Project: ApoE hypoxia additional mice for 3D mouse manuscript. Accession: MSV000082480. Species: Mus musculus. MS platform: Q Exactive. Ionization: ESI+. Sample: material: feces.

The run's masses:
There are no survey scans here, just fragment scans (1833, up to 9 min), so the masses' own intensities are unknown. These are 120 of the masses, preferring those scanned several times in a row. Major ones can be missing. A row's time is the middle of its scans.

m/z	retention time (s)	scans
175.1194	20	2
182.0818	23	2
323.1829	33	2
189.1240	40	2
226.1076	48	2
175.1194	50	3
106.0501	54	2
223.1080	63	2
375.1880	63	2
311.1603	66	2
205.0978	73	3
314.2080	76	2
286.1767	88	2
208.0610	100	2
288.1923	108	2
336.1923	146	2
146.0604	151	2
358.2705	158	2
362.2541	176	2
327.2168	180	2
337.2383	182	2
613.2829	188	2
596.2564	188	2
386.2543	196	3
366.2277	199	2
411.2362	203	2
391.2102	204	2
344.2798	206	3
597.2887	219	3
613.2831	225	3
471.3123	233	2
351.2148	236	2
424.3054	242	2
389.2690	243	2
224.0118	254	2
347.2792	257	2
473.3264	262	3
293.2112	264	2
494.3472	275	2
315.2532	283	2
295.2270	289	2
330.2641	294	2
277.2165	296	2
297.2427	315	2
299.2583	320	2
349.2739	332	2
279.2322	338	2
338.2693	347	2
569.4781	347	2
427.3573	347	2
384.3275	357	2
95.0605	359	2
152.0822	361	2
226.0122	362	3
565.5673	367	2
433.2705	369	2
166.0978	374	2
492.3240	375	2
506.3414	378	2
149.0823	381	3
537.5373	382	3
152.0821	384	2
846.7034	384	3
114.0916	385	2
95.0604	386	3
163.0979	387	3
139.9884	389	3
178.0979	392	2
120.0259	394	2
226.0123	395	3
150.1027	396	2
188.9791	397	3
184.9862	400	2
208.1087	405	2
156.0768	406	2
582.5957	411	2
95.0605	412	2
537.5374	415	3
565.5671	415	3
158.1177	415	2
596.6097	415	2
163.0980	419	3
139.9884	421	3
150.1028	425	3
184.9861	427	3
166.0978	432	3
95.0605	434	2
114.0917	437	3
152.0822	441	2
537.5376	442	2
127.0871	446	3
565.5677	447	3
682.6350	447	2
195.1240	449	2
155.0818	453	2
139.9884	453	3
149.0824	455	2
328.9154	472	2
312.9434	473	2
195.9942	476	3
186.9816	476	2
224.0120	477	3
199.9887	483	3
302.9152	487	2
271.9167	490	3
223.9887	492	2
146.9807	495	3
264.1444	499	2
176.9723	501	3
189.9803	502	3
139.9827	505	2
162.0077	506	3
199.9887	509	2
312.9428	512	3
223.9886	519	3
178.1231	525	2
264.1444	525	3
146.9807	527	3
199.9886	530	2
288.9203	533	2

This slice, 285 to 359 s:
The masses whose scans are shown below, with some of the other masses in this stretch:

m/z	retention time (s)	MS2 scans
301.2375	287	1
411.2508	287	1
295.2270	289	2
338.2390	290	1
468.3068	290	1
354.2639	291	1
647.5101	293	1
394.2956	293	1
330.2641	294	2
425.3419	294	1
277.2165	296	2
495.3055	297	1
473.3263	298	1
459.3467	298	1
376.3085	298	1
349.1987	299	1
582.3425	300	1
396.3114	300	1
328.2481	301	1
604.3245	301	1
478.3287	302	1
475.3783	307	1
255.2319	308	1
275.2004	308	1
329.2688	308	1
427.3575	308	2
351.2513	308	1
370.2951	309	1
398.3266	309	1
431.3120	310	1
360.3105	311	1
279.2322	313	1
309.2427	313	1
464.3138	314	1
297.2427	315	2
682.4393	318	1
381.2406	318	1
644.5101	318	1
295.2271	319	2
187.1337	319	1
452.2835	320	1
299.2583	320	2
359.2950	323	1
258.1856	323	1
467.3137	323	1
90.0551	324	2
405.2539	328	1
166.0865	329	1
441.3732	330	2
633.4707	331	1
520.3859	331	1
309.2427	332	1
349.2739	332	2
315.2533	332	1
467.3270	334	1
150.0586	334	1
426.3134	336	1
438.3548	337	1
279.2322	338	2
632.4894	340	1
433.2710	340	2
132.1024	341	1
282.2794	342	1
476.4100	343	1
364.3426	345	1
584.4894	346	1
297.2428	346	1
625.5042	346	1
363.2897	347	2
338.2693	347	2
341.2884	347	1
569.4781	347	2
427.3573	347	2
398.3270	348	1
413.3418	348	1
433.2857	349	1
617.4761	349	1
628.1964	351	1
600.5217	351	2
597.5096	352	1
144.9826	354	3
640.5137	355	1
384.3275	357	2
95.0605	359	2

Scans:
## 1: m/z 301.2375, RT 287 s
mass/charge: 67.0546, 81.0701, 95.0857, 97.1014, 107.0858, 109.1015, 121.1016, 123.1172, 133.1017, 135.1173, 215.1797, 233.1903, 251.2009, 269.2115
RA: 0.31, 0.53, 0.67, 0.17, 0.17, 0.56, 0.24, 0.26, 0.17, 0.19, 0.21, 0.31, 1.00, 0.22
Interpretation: C17H33O4+; most likely C17H32O4 as [M+H]+. No structure assigned.
Candidates for C17H32O4 [M+H]+, with the chance of each: methyl 16-hydroxy-9-oxohexadecanoate, COC(=O)CCCCCCCC(=O)CCCCCCCO, p=49%; methyl 16-hydroxy-8-oxohexadecanoate, COC(=O)CCCCCCC(=O)CCCCCCCCO, p=5%; something else, p=46%
Peak assignments: 269.2115 C16H29O3+ (CH4O lost); 251.2009 C16H27O2+; 233.1903 C16H25O+; 215.1797 C16H23+; 135.1173 C10H15+; 133.1017 C10H13+; 123.1172 C9H15+; 121.1016 C9H13+; 109.1015 C8H13+; 107.0858 C8H11+; 97.1014 C7H13+; 95.0857 C7H11+; 81.0701 C6H9+; 67.0546 C5H7+

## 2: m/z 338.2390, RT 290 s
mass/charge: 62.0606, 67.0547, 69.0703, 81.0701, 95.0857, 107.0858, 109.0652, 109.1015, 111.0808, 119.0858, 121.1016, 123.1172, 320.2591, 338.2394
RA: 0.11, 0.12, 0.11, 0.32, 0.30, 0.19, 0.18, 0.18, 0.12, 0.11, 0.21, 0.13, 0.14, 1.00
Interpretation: By mass alone: 123.1172 C9H15+, 121.1016 C9H13+, 119.0858 C9H11+, 111.0808 C7H11O+, 109.1015 C8H13+, 109.0652 C7H9O+, 107.0858 C8H11+, 95.0857 C7H11+, 81.0701 C6H9+, 69.0703 C5H9+, 67.0547 C5H7+, 62.0606 C2H8NO+.

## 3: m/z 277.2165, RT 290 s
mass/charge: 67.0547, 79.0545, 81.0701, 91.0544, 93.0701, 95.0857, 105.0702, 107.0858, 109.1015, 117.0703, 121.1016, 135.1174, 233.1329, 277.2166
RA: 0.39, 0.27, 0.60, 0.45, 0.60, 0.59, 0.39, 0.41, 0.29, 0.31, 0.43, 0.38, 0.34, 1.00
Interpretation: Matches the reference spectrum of FA 18:4: C18H28O2, ion [M+H]+.
Peak assignments: 277.2166 precursor; 135.1174 C10H15+; 121.1016 C9H13+; 117.0703 C9H9+; 109.1015 C8H13+; 107.0858 C8H11+; 105.0702 C8H9+; 95.0857 C7H11+; 93.0701 C7H9+; 91.0544 C7H7+; 81.0701 C6H9+; 79.0545 C6H7+; 67.0547 C5H7+

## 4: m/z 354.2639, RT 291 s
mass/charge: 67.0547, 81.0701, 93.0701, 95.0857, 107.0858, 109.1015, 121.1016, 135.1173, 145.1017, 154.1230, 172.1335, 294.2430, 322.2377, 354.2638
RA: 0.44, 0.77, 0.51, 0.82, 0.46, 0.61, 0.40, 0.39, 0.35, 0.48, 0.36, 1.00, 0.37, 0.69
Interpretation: Ion formula C20H36NO4+; adduct and structure open.
Peak assignments: 354.2638 precursor; 322.2377 C19H32NO3+ (CH4O lost); 294.2430 C18H32NO2+ (C2H4O2 lost); 172.1335 C9H18NO2+; 154.1230 C9H16NO+; 145.1017 C11H13+; 135.1173 C10H15+; 121.1016 C9H13+; 109.1015 C8H13+; 107.0858 C8H11+; 95.0857 C7H11+; 93.0701 C7H9+; 81.0701 C6H9+; 67.0547 C5H7+

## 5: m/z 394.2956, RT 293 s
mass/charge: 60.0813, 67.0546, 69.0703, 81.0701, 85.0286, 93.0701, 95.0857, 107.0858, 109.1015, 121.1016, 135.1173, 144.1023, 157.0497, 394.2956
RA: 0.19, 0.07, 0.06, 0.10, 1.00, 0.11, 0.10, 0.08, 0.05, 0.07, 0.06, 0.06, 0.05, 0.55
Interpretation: Ion formula C23H40NO4+; adduct and structure open. Likely class: Fatty Acyls.
Peak assignments: 394.2956 precursor; 157.0497 C7H9O4+; 144.1023 C7H14NO2+; 135.1173 C10H15+; 121.1016 C9H13+; 109.1015 C8H13+; 107.0858 C8H11+; 95.0857 C7H11+; 93.0701 C7H9+; 85.0286 C4H5O2+; 81.0701 C6H9+; 69.0703 C5H9+; 67.0546 C5H7+; 60.0813 C3H10N+

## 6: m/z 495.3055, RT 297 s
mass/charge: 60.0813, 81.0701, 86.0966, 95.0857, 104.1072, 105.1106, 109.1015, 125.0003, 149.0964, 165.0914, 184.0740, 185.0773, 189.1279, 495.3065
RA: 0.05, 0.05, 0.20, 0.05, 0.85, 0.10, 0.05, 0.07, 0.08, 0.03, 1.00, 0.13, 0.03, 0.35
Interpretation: By mass alone: 149.0964 C10H13O+, 104.1072 C5H14NO+, 86.0966 C5H12N+.

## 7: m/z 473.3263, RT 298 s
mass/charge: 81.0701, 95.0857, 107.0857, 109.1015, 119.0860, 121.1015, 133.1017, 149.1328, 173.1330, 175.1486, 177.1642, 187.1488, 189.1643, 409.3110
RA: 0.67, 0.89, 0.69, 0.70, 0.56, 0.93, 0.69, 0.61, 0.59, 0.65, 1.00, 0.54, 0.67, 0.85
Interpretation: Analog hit: Platanic acid | CC(=O)C1CCC2(C(=O)O)CCC3(C)C(CCC4C5(C)CCC(O)C(C)(C)C5CCC43C)C12 | [M+H]+ | delta +13.9793 | +O -H2. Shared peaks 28, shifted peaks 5. Formula C29H44O5, [M+H]+. Treat the relationship as a lead only.
Peak assignments: 409.3110 C28H41O2+ (CH2O2 + H2O lost); 189.1643 C14H21+; 187.1488 C14H19+; 177.1642 C13H21+; 175.1486 C13H19+; 173.1330 C13H17+; 149.1328 C11H17+; 133.1017 C10H13+; 121.1015 C9H13+; 119.0860 C9H11+; 109.1015 C8H13+; 107.0857 C8H11+; 95.0857 C7H11+; 81.0701 C6H9+

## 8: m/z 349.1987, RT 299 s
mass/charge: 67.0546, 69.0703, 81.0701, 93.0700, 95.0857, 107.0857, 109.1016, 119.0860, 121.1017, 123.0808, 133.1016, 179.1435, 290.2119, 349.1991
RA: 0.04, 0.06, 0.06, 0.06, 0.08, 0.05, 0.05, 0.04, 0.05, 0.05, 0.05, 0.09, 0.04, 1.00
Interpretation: C18H30NaO5+; most likely C18H30O5 as [M+Na]+. No structure assigned. Another ion of the same compound would help confirm this.
Peak assignments: 349.1991 precursor; 179.1435 C12H19O+; 133.1016 C10H13+; 123.0808 C8H11O+; 121.1017 C9H13+; 119.0860 C9H11+; 109.1016 C8H13+; 107.0857 C8H11+; 95.0857 C7H11+; 93.0700 C7H9+; 81.0701 C6H9+; 69.0703 C5H9+; 67.0546 C5H7+

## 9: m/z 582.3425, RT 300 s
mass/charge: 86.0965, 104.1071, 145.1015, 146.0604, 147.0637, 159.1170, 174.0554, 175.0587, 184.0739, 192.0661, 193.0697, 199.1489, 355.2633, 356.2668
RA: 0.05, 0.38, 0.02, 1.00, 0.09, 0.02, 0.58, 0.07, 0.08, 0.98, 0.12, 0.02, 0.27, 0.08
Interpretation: C34H48NO7+; most likely C34H47NO7 as [M+H]+. No structure assigned.
Candidates for C34H47NO7 [M+H]+, with the chance of each: CC(CCC(=O)O)C1CCC2C3C(O)CC4CC(OC(=O)CC5C(=O)Nc6ccccc65)CCC4(C)C3CC(O)C12C (in silico), p=19%; something else, p=81%
Peak assignments: 355.2633 C24H35O2+; 192.0661 C10H10NO3+; 174.0554 C10H8NO2+; 146.0604 C9H8NO+; 104.1071 C5H14NO+; 86.0965 C5H12N+

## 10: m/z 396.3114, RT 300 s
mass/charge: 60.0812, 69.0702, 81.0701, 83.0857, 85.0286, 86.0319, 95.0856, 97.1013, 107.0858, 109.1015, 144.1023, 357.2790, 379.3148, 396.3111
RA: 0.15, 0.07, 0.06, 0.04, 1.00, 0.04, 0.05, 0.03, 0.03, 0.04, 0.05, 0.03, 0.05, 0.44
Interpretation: Ion formula C23H42NO4+; adduct and structure open.
Peak assignments: 396.3111 precursor; 144.1023 C7H14NO2+; 95.0856 C7H11+; 85.0286 C4H5O2+; 81.0701 C6H9+; 69.0702 C5H9+; 60.0812 C3H10N+

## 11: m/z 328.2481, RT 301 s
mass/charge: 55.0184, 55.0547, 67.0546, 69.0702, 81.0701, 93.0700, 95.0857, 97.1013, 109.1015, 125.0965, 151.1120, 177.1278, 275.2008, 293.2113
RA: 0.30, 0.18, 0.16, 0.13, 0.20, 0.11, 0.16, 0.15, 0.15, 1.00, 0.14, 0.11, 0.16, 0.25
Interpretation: Ion formula C18H34NO4+; adduct and structure open.
Peak assignments: 293.2113 C18H29O3+ (H2O + NH3 lost); 275.2008 C18H27O2+ (2 H2O + NH3 lost); 177.1278 C12H17O+; 151.1120 C10H15O+; 125.0965 C8H13O+; 109.1015 C8H13+; 97.1013 C7H13+; 95.0857 C7H11+; 93.0700 C7H9+; 81.0701 C6H9+; 69.0702 C5H9+; 67.0546 C5H7+; 55.0547 C4H7+; 55.0184 C3H3O+

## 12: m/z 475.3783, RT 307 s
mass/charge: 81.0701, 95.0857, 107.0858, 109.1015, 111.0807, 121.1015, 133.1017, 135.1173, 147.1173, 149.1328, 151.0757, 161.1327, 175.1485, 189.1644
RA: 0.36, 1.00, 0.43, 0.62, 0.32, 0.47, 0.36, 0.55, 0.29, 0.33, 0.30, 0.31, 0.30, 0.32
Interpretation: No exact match. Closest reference: Uvaol, CC1CCC2(CO)CCC3(C)C(=CCC4C5(C)CCC(O)C(C)(C)C5CCC43C)C2C1C ([M+H]+ 443.3884), shifted by +31.9898 (+O2). 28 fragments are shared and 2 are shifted. Ion C30H51O4+, neutral C30H50O4. Treat the relationship as a lead only.
Peak assignments: 189.1644 C14H21+; 175.1485 C13H19+; 161.1327 C12H17+; 151.0757 C9H11O2+; 149.1328 C11H17+; 147.1173 C11H15+; 135.1173 C10H15+; 133.1017 C10H13+; 121.1015 C9H13+; 109.1015 C8H13+; 107.0858 C8H11+; 95.0857 C7H11+; 81.0701 C6H9+

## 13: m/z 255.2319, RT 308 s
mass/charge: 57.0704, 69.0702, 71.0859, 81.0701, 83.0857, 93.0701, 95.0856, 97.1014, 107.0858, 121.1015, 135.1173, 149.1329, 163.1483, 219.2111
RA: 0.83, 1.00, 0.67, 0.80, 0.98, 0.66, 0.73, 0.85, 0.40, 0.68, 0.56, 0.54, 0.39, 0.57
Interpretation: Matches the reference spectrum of FA 16:1: C16H30O2, ion [M+H]+.
Peak assignments: 219.2111 C16H27+ (2 H2O lost); 135.1173 C10H15+; 121.1015 C9H13+; 107.0858 C8H11+; 97.1014 C7H13+; 95.0856 C7H11+; 93.0701 C7H9+; 83.0857 C6H11+; 81.0701 C6H9+; 71.0859 C5H11+; 69.0702 C5H9+; 57.0704 C4H9+

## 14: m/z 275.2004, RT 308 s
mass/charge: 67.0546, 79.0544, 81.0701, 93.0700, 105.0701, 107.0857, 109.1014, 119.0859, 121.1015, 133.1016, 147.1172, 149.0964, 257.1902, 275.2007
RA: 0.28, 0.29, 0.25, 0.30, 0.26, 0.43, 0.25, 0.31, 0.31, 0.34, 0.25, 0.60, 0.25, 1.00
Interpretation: Ion formula C18H27O2+; adduct and structure open.
Peak assignments: 275.2007 precursor; 257.1902 C18H25O+ (H2O lost); 149.0964 C10H13O+; 147.1172 C11H15+; 133.1016 C10H13+; 121.1015 C9H13+; 119.0859 C9H11+; 109.1014 C8H13+; 107.0857 C8H11+; 105.0701 C8H9+; 93.0700 C7H9+; 81.0701 C6H9+; 79.0544 C6H7+; 67.0546 C5H7+

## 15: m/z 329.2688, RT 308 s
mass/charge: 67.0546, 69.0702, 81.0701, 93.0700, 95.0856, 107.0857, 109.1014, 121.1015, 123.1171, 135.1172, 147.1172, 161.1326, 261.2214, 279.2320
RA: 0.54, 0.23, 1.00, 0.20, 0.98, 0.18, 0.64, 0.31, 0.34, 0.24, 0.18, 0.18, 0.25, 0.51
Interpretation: C19H37O4+; most likely C19H36O4 as [M+H]+. No structure assigned.
Peak assignments: 279.2320 C18H31O2+; 261.2214 C18H29O+; 161.1326 C12H17+; 147.1172 C11H15+; 135.1172 C10H15+; 123.1171 C9H15+; 121.1015 C9H13+; 109.1014 C8H13+; 107.0857 C8H11+; 95.0856 C7H11+; 93.0700 C7H9+; 81.0701 C6H9+; 69.0702 C5H9+; 67.0546 C5H7+

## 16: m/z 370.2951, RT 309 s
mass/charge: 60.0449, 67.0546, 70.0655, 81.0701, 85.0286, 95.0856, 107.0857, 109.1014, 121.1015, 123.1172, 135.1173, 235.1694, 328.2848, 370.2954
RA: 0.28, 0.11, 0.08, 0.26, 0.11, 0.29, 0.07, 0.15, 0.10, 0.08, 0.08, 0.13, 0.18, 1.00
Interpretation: Best ion formula, uncertain: C21H40NO4+.
Peak assignments: 370.2954 precursor; 328.2848 C19H38NO3+ (C2H2O lost); 135.1173 C10H15+; 123.1172 C9H15+; 121.1015 C9H13+; 109.1014 C8H13+; 107.0857 C8H11+; 95.0856 C7H11+; 85.0286 C4H5O2+; 81.0701 C6H9+; 70.0655 C4H8N+; 67.0546 C5H7+; 60.0449 C2H6NO+

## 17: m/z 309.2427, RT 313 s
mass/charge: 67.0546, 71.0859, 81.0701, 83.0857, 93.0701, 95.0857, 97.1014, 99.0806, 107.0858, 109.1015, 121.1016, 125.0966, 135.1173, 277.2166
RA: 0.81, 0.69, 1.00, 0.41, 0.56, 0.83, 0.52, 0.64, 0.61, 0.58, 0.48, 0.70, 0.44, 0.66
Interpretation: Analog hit: FA 18:2;O | [M+H]+ | delta +12.0000 | +C. (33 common, 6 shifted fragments) That gives C19H32O3 ([M+H]+). Treat the relationship as a lead only.
Peak assignments: 135.1173 C10H15+; 125.0966 C8H13O+; 121.1016 C9H13+; 109.1015 C8H13+; 107.0858 C8H11+; 99.0806 C6H11O+; 97.1014 C7H13+; 95.0857 C7H11+; 93.0701 C7H9+; 83.0857 C6H11+; 81.0701 C6H9+; 71.0859 C5H11+; 67.0546 C5H7+

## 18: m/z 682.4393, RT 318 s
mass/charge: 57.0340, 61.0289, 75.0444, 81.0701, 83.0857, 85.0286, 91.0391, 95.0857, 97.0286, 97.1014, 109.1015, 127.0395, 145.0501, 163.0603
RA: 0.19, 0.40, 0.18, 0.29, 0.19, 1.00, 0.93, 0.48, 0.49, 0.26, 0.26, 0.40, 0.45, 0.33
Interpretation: C33H64NO13+; most likely C33H60O13 as [M+NH4]+. No structure assigned.
Peak assignments: 163.0603 C6H11O5+; 145.0501 C6H9O4+; 127.0395 C6H7O3+; 109.1015 C8H13+; 97.1014 C7H13+; 97.0286 C5H5O2+; 95.0857 C7H11+; 91.0391 C3H7O3+; 85.0286 C4H5O2+; 83.0857 C6H11+; 81.0701 C6H9+; 75.0444 C3H7O2+; 61.0289 C2H5O2+; 57.0340 C3H5O+

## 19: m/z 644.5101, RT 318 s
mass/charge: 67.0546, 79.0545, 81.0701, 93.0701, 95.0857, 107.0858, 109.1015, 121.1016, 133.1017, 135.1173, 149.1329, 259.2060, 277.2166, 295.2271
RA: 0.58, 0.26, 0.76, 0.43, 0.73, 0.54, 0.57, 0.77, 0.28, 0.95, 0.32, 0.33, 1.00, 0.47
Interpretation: C36H70NO8+; most likely C36H66O8 as [M+NH4]+. No structure assigned.
Peak assignments: 295.2271 C18H31O3+; 277.2166 C18H29O2+; 259.2060 C18H27O+; 149.1329 C11H17+; 135.1173 C10H15+; 133.1017 C10H13+; 121.1016 C9H13+; 109.1015 C8H13+; 107.0858 C8H11+; 95.0857 C7H11+; 93.0701 C7H9+; 81.0701 C6H9+; 79.0545 C6H7+; 67.0546 C5H7+

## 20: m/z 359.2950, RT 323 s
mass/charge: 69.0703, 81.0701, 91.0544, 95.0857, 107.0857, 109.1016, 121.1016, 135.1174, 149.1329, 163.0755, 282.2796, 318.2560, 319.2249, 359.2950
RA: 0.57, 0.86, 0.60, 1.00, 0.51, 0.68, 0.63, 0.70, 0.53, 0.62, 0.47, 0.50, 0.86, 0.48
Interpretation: Ion formula C24H39O2+; adduct and structure open.
Candidates for C24H40O3 [M+H-H2O]+, with the chance of each: Lithocholic acid, CC(CCC(=O)O)C1CCC2C3CCC4CC(O)CCC4(C)C3CCC12C, p=30%; CC(CCC(=O)O)C1CCC2C3CCC4(O)CCCCC4(C)C3CCC12C, p=6%; CC(CCC(=O)O)C1CCC2C3CC(O)C4CCCCC4(C)C3CCC12C, p=3%; CC(CCC1CCC2C3CCC4CC(O)CCC4(C)C3CCC12C)C(=O)O, p=3%; something else, p=58%
Peak assignments: 359.2950 precursor; 318.2560 C21H34O2+•; 163.0755 C10H11O2+; 149.1329 C11H17+; 135.1174 C10H15+; 121.1016 C9H13+; 109.1016 C8H13+; 107.0857 C8H11+; 95.0857 C7H11+; 91.0544 C7H7+; 81.0701 C6H9+; 69.0703 C5H9+

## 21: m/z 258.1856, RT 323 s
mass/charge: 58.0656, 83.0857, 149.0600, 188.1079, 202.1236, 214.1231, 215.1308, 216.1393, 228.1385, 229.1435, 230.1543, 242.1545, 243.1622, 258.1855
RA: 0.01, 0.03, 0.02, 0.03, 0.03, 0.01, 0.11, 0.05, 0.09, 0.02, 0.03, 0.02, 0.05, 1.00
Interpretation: Ion formula C17H24NO+; adduct and structure open.
Peak assignments: 258.1855 precursor; 243.1622 C16H21NO+•; 242.1545 C16H20NO+ (CH4 lost); 230.1543 C15H20NO+ (C2H4 lost); 228.1385 C15H18NO+ (C2H6 lost); 216.1393 C14H18NO+ (C3H6 lost); 215.1308 C14H17NO+•; 214.1231 C14H16NO+ (C3H8 lost); 202.1236 C13H16NO+ (C4H8 lost); 188.1079 C12H14NO+ (C5H10 lost); 83.0857 C6H11+; 58.0656 C3H8N+

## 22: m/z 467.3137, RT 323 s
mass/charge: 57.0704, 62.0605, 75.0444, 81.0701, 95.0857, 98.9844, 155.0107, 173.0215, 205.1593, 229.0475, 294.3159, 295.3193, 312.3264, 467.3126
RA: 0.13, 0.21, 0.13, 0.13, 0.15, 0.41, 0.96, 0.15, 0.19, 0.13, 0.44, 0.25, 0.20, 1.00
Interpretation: C28H44NaO4+; most likely C28H44O4 as [M+Na]+. No structure assigned. Another ion of the same compound would help confirm this.
Peak assignments: 467.3126 precursor; 229.0475 C11H10NaO4+; 205.1593 C14H21O+; 173.0215 C8H6NaO3+; 95.0857 C7H11+; 81.0701 C6H9+; 75.0444 C3H7O2+; 57.0704 C4H9+

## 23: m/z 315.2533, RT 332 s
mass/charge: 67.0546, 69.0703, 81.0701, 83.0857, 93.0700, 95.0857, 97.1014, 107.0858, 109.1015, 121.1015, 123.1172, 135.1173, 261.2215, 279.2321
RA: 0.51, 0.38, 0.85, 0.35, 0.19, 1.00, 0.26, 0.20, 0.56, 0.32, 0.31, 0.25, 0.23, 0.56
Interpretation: A weak lead: FA 18:1;O2, C18H34O4, [M+H]+.
Peak assignments: 279.2321 C18H31O2+ (2 H2O lost); 261.2215 C18H29O+ (3 H2O lost); 135.1173 C10H15+; 123.1172 C9H15+; 121.1015 C9H13+; 109.1015 C8H13+; 107.0858 C8H11+; 97.1014 C7H13+; 95.0857 C7H11+; 93.0700 C7H9+; 83.0857 C6H11+; 81.0701 C6H9+; 69.0703 C5H9+; 67.0546 C5H7+

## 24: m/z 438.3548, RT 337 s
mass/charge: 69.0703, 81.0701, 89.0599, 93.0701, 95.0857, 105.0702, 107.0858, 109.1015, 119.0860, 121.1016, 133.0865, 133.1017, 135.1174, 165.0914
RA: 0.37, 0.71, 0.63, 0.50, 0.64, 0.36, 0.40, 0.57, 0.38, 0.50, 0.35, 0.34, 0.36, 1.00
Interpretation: By mass alone: 165.0914 C10H13O2+, 135.1174 C10H15+, 133.1017 C10H13+, 133.0865 C6H13O3+, 121.1016 C9H13+, 119.0860 C9H11+, 109.1015 C8H13+, 107.0858 C8H11+, 105.0702 C8H9+, 95.0857 C7H11+, 93.0701 C7H9+, 89.0599 C4H9O2+, 81.0701 C6H9+, 69.0703 C5H9+.

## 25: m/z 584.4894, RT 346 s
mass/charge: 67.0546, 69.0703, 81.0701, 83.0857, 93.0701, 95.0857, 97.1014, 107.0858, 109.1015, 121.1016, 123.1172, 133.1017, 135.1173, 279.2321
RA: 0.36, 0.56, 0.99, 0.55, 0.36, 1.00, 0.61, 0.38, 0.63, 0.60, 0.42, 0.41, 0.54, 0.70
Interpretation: C34H66NO6+; most likely C34H62O6 as [M+NH4]+. No structure assigned.
Peak assignments: 279.2321 C18H31O2+; 135.1173 C10H15+; 133.1017 C10H13+; 123.1172 C9H15+; 121.1016 C9H13+; 109.1015 C8H13+; 107.0858 C8H11+; 97.1014 C7H13+; 95.0857 C7H11+; 93.0701 C7H9+; 83.0857 C6H11+; 81.0701 C6H9+; 69.0703 C5H9+; 67.0546 C5H7+

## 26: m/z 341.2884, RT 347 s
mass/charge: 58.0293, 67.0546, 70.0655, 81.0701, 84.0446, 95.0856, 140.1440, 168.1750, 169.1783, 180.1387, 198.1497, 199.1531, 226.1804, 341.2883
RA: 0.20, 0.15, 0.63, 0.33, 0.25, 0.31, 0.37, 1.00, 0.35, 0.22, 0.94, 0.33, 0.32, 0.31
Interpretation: Best ion formula, uncertain: C20H38NO3+. What was isolated is the M+1 isotope of that ion.

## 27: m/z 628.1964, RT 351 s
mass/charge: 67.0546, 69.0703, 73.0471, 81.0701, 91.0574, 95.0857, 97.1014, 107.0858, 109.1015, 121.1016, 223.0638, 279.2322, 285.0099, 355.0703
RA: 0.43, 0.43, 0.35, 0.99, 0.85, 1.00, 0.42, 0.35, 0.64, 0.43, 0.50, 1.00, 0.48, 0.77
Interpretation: Likely siloxane background ion. This scan alone may not settle the call.

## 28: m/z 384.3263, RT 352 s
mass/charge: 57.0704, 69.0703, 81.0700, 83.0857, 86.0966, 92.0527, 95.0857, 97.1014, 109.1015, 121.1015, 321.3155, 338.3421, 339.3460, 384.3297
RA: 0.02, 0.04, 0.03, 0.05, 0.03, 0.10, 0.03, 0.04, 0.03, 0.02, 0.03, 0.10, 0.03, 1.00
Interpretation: By mass alone: 121.1015 C9H13+, 109.1015 C8H13+, 97.1014 C7H13+, 95.0857 C7H11+, 86.0966 C5H12N+, 83.0857 C6H11+, 81.0700 C6H9+, 69.0703 C5H9+, 57.0704 C4H9+.

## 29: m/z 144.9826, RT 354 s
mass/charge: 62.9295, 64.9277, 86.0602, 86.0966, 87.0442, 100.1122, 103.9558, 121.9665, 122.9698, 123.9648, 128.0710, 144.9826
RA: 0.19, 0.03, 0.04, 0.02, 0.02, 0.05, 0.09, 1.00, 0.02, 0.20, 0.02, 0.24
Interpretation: Likely inorganic or metal-containing ion.

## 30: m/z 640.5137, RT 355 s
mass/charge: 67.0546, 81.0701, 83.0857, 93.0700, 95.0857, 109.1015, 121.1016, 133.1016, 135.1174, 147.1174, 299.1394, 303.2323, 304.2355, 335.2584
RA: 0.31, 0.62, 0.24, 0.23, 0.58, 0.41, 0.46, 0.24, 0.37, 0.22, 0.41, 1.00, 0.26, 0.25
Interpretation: Ranked ion formulas (unconfirmed): C37H70NO7+ 0.27. By mass alone: 147.1174 C11H15+, 135.1174 C10H15+, 133.1016 C10H13+, 121.1016 C9H13+, 109.1015 C8H13+, 95.0857 C7H11+, 93.0700 C7H9+, 83.0857 C6H11+, 81.0701 C6H9+, 67.0546 C5H7+.

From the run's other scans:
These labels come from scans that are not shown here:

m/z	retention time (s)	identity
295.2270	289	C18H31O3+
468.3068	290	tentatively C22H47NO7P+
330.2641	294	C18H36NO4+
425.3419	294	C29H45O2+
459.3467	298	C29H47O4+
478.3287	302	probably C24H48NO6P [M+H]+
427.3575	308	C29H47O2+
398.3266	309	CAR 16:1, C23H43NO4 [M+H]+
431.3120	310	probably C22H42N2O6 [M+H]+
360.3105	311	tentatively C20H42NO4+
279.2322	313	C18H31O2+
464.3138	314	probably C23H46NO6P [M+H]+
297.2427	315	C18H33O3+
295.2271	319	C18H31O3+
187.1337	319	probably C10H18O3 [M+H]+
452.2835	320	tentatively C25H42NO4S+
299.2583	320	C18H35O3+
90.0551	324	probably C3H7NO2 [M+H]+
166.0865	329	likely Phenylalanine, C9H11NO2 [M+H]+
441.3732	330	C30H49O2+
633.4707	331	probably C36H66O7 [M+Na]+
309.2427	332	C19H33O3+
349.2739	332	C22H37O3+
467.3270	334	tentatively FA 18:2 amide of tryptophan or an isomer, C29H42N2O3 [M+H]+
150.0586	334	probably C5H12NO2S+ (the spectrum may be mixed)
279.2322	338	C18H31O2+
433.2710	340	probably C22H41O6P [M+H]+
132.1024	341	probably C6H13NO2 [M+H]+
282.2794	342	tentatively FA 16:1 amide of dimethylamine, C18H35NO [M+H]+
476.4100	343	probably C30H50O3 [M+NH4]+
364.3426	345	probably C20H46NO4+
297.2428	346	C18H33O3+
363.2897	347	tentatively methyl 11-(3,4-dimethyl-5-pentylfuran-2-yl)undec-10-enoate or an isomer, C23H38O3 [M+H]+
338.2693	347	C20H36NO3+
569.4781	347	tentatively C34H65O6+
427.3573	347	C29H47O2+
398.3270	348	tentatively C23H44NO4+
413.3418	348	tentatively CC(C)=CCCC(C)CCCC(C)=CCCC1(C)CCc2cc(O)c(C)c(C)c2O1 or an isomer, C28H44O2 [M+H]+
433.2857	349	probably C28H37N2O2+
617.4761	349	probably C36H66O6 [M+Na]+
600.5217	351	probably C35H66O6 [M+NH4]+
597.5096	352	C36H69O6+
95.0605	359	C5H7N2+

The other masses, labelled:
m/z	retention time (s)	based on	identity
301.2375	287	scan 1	probably C17H32O4 [M+H]+
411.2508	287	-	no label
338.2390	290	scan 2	no label
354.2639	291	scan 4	C20H36NO4+
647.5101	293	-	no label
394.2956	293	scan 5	C23H40NO4+
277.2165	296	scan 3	putatively FA 18:4, C18H28O2 [M+H]+
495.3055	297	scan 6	no label
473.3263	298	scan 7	probably C29H44O5 [M+H]+
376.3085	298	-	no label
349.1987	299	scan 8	probably C18H30O5 [M+Na]+
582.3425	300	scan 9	probably C34H47NO7 [M+H]+
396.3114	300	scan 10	C23H42NO4+
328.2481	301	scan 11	C18H34NO4+
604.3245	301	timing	probably [M+Na]+ of the molecule that gives 582.3425 (C34H47NO7)
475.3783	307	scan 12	probably C30H50O4 [M+H]+
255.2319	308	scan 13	putatively FA 16:1, C16H30O2 [M+H]+
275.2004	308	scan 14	C18H27O2+
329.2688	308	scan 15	probably C19H36O4 [M+H]+
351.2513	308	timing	probably [M+Na]+ of the molecule that gives 329.2688 (C19H36O4)
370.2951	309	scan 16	tentatively C21H40NO4+
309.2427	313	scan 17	probably C19H32O3 [M+H]+
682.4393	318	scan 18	probably C33H60O13 [M+NH4]+
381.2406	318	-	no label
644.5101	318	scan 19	probably C36H66O8 [M+NH4]+
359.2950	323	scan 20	C24H39O2+
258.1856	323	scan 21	C17H24NO+
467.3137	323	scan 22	probably C28H44O4 [M+Na]+
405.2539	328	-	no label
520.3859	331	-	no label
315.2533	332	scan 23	tentatively FA 18:1;O2, C18H34O4 [M+H]+
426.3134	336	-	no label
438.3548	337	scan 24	no label
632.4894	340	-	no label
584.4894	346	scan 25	probably C34H62O6 [M+NH4]+
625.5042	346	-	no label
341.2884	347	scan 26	perhaps an isotope peak of C20H38NO3+
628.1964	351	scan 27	probably a siloxane background ion
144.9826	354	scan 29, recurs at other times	probably an inorganic or metal-containing ion (perhaps background, or a peak's tail)
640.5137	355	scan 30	no label
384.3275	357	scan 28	no label

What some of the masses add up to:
- At 300 s, 2 masses probably come from one molecule, C34H47NO7: 582.3425 [M+H]+ and 604.3245 [M+Na]+.
- At 308 s, 2 masses probably come from one molecule, C19H36O4: 329.2688 [M+H]+ and 351.2513 [M+Na]+.